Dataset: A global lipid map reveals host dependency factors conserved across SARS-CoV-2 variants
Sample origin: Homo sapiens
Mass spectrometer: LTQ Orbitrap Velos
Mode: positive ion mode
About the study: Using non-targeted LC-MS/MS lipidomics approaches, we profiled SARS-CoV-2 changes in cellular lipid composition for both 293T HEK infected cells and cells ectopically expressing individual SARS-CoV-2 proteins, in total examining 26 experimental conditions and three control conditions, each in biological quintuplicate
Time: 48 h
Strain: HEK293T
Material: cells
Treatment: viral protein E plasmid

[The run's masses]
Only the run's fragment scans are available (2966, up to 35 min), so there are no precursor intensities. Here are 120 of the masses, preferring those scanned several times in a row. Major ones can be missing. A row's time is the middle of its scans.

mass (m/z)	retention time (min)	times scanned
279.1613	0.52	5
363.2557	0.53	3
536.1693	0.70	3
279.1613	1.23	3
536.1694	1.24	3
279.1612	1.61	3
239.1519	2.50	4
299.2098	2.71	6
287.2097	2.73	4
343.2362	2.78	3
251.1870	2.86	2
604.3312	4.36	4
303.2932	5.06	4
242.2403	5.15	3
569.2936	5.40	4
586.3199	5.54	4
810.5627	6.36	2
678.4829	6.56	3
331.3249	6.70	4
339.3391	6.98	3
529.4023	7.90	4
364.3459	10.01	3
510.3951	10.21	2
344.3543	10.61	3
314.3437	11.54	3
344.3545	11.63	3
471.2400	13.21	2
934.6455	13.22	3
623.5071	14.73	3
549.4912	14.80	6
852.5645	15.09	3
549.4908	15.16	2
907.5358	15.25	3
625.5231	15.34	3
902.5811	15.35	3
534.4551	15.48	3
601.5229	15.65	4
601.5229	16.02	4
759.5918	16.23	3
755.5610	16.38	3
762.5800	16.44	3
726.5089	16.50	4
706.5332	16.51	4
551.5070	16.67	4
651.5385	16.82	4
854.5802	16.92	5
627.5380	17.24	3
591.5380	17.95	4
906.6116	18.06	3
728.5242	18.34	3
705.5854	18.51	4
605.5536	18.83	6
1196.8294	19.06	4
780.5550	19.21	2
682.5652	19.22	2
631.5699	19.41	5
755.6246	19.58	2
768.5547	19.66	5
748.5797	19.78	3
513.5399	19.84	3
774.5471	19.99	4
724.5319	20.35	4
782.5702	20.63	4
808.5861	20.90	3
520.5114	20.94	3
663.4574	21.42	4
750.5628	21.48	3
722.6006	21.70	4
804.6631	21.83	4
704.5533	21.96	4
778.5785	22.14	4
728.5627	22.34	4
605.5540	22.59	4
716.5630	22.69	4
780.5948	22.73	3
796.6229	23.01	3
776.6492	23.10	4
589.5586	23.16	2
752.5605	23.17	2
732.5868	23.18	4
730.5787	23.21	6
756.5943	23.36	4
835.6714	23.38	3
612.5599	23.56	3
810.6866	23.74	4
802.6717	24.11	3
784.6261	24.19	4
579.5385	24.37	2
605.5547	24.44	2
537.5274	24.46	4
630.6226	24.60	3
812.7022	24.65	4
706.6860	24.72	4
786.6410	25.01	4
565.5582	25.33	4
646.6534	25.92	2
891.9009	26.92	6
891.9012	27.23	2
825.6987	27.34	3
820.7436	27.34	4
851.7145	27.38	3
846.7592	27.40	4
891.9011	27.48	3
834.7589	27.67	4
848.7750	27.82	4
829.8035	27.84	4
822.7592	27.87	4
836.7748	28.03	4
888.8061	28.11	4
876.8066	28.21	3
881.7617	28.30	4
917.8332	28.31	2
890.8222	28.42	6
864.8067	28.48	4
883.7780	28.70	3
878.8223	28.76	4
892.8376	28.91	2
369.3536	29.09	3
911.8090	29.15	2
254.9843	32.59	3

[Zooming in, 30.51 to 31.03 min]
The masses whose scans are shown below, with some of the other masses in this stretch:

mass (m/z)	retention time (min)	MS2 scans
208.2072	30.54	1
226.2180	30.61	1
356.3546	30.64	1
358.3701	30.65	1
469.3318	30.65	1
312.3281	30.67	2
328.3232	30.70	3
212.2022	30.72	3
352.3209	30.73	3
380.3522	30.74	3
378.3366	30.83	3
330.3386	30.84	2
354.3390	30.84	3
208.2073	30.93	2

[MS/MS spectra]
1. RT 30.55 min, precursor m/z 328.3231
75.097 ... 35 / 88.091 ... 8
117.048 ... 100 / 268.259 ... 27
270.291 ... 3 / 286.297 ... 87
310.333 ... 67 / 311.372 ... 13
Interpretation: Best ion formula, uncertain: C20H42NO2+. Some main peaks are unassigned, so the spectrum may be mixed.

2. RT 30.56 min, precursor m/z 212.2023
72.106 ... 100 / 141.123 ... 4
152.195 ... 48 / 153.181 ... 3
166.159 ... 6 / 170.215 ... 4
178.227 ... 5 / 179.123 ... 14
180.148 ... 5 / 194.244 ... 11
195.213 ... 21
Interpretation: Best ion formula, uncertain: C13H26NO+. This scan alone may not settle the call. Some main peaks are unassigned, so the spectrum may be mixed.

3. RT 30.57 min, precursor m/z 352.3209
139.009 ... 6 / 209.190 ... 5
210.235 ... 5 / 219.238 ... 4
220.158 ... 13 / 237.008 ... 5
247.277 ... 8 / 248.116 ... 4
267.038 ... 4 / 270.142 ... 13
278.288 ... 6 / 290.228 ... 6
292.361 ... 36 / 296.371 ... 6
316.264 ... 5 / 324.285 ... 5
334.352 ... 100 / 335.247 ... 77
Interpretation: Best ion formula, uncertain: C20H43NNaO2+. This ion alone may not settle the call. Some main peaks are unassigned, so the spectrum may be mixed.

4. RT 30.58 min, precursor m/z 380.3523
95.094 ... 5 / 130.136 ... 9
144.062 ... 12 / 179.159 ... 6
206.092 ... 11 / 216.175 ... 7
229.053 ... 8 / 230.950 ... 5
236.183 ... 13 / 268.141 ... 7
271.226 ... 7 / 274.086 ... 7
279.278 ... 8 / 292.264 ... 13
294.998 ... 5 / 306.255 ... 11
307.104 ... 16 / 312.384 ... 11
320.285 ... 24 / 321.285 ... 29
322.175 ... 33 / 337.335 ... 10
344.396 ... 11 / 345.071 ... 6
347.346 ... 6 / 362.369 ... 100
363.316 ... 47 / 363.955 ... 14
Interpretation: Best ion formula, uncertain: C22H47NNaO2+. This ion alone may not settle the call. Some main peaks are unassigned, so the spectrum may be mixed.

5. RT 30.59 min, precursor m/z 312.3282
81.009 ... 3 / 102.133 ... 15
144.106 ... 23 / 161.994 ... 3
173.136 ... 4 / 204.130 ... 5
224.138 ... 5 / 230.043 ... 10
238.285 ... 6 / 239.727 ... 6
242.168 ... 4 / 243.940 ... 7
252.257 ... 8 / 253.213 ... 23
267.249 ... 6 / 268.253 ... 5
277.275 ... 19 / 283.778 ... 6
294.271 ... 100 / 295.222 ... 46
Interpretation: Best ion formula, uncertain: C20H42NO+. This scan alone may not settle the call. Some main peaks are unassigned, so the spectrum may be mixed.

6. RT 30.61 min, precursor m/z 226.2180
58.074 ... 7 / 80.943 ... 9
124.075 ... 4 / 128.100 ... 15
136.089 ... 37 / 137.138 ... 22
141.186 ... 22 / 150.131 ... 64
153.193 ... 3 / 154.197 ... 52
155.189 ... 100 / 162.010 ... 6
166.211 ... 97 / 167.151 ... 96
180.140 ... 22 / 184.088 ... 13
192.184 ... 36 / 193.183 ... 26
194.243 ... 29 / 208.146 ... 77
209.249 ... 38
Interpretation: Best ion formula, uncertain: C14H28NO+. This scan alone may not settle the call. Some main peaks are unassigned, so the spectrum may be mixed.

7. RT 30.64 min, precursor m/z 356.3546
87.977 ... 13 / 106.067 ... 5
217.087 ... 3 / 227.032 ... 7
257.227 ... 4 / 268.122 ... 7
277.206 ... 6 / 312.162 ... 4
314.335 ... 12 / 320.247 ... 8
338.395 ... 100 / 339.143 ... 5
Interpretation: The ion is C22H46NO2+. This scan alone may not settle the call. Some main peaks are unassigned, so the spectrum may be mixed.

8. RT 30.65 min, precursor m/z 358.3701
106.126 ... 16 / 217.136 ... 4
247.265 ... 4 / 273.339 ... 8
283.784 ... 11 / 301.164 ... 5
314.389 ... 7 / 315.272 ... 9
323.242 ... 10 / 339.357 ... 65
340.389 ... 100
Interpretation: Best ion formula, uncertain: C22H48NO2+.

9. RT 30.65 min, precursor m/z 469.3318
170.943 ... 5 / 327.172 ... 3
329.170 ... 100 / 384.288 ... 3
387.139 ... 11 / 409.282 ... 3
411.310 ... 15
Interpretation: Best ion formula, uncertain: C28H46NaO4+. This scan alone may not settle the call.

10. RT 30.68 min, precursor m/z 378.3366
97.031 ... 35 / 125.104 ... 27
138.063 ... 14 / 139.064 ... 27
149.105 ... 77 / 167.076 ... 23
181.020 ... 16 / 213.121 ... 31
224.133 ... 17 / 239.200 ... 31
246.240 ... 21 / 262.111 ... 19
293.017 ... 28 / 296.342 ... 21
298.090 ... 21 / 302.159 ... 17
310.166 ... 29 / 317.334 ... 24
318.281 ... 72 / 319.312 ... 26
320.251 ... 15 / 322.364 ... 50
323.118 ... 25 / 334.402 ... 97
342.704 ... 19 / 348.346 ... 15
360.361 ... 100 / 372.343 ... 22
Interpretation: The ion is C22H45NNaO2+. This ion alone may not settle the call. Some main peaks are unassigned, so the spectrum may be mixed.

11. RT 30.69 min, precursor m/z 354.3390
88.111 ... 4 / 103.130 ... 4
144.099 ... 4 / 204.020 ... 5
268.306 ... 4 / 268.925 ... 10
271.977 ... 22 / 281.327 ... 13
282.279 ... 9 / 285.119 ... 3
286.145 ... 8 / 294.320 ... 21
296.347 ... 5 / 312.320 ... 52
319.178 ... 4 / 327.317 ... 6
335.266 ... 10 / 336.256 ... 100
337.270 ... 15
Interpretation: Best ion formula, uncertain: C22H44NO2+. This scan alone may not settle the call. Some main peaks are unassigned, so the spectrum may be mixed.

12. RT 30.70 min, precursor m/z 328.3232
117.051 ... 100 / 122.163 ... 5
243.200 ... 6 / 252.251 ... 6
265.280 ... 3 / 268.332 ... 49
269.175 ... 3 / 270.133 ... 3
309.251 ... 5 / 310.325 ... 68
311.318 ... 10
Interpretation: Best ion formula, uncertain: C20H42NO2+. Some main peaks are unassigned, so the spectrum may be mixed.

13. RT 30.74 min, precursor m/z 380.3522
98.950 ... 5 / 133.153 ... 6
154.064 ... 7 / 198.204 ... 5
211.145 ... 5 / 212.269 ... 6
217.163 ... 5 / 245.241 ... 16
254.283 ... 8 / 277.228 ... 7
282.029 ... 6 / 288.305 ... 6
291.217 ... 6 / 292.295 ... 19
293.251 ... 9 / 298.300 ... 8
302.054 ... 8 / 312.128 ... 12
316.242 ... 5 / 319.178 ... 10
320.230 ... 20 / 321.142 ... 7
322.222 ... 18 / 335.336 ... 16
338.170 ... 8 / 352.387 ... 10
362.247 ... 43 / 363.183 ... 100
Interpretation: Best ion formula, uncertain: C22H47NNaO2+. This ion alone may not settle the call. Some main peaks are unassigned, so the spectrum may be mixed.

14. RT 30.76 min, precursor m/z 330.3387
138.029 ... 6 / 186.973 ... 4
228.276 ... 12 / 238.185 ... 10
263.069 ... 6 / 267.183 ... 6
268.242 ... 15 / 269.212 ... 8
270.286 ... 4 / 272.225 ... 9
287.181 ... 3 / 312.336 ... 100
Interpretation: Best ion formula, uncertain: C20H44NO2+. Some main peaks are unassigned, so the spectrum may be mixed.

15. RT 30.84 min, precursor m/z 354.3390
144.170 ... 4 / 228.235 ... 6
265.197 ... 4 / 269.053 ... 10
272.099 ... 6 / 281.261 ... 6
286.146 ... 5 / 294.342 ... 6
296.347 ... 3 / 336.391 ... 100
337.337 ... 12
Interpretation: Best ion formula, uncertain: C22H44NO2+. This scan alone may not settle the call. Some main peaks are unassigned, so the spectrum may be mixed.

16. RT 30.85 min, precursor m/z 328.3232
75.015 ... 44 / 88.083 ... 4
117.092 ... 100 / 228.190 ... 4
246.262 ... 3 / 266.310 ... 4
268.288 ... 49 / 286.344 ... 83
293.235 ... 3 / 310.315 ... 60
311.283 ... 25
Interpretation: Best ion formula, uncertain: C20H42NO2+.

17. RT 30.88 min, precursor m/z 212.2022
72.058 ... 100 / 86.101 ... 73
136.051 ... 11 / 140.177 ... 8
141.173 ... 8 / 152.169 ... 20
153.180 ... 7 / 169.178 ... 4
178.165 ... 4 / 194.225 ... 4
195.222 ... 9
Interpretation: Best ion formula, uncertain: C13H26NO+. This scan alone may not settle the call. Some main peaks are unassigned, so the spectrum may be mixed.

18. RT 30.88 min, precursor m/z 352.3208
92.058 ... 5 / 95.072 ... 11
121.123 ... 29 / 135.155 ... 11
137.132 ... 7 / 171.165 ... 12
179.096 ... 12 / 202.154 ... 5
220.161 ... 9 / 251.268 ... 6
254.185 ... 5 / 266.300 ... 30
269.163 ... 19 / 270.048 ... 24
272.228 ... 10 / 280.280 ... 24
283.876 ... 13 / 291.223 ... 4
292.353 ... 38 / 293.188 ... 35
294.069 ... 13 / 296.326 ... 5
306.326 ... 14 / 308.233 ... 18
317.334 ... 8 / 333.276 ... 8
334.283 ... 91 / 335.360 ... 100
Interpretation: Best ion formula, uncertain: C20H43NNaO2+. This ion alone may not settle the call. Some main peaks are unassigned, so the spectrum may be mixed.

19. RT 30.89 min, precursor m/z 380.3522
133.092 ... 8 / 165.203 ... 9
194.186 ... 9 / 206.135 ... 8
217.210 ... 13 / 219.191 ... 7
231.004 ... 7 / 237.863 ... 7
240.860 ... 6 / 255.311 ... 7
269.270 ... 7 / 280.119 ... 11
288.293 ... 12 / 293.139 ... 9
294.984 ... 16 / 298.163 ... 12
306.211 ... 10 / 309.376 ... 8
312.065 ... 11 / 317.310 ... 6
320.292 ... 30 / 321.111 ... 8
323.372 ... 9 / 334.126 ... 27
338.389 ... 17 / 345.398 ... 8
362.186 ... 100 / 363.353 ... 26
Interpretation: Best ion formula, uncertain: C22H47NNaO2+. This ion alone may not settle the call.

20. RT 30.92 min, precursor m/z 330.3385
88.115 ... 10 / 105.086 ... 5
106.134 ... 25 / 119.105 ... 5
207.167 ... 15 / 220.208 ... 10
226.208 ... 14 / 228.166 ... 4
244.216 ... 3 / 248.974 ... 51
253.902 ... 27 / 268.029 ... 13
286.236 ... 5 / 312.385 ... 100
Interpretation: Best ion formula, uncertain: C20H44NO2+. Some main peaks are unassigned, so the spectrum may be mixed.

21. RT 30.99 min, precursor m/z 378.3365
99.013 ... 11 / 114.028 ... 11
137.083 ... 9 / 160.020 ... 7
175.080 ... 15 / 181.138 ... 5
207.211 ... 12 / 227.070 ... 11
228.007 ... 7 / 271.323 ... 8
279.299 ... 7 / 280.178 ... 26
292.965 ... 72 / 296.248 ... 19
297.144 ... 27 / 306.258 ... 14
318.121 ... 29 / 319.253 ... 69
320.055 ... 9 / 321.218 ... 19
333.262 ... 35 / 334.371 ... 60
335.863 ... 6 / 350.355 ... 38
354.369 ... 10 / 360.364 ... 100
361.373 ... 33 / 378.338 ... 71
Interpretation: Best ion formula, uncertain: C22H45NNaO2+. This ion alone may not settle the call. Some main peaks are unassigned, so the spectrum may be mixed.

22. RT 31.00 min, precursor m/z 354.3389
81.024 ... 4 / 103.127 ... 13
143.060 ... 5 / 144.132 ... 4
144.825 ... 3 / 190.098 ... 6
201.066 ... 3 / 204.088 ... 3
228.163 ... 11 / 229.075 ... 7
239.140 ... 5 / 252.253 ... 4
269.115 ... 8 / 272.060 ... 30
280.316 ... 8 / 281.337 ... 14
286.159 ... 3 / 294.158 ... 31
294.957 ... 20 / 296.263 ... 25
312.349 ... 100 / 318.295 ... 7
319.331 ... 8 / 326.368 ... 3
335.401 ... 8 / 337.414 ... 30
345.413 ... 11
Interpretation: Best ion formula, uncertain: C22H44NO2+. This scan alone may not settle the call. Some main peaks are unassigned, so the spectrum may be mixed.

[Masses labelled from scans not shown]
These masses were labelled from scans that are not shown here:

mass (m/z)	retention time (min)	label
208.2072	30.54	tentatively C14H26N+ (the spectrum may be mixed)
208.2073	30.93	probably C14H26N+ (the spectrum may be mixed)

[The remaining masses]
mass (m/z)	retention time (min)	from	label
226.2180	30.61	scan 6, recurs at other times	tentatively C14H28NO+ (the spectrum may be mixed) (perhaps background, or a peak's tail)
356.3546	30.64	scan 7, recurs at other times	probably C22H46NO2+ (the spectrum may be mixed) (perhaps background, or a peak's tail)
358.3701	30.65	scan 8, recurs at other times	tentatively C22H48NO2+ (perhaps background, or a peak's tail)
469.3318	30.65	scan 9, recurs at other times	tentatively C28H46NaO4+ (perhaps background, or a peak's tail)
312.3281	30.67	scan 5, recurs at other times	tentatively C20H42NO+ (the spectrum may be mixed) (perhaps background, or a peak's tail)
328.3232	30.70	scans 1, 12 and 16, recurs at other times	tentatively C20H42NO2+ (the spectrum may be mixed) (perhaps background, or a peak's tail)
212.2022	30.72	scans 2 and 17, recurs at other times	tentatively C13H26NO+ (the spectrum may be mixed) (perhaps background, or a peak's tail)
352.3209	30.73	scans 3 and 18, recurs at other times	tentatively C20H43NNaO2+ (the spectrum may be mixed) (perhaps background, or a peak's tail)
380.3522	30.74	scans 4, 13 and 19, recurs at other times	tentatively C22H47NNaO2+ (the spectrum may be mixed) (perhaps background, or a peak's tail)
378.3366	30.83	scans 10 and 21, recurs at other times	probably C22H45NNaO2+ (the spectrum may be mixed) (perhaps background, or a peak's tail)
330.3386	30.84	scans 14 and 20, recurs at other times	tentatively C20H44NO2+ (the spectrum may be mixed) (perhaps background, or a peak's tail)
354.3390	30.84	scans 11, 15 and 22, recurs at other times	tentatively C22H44NO2+ (the spectrum may be mixed) (perhaps background, or a peak's tail)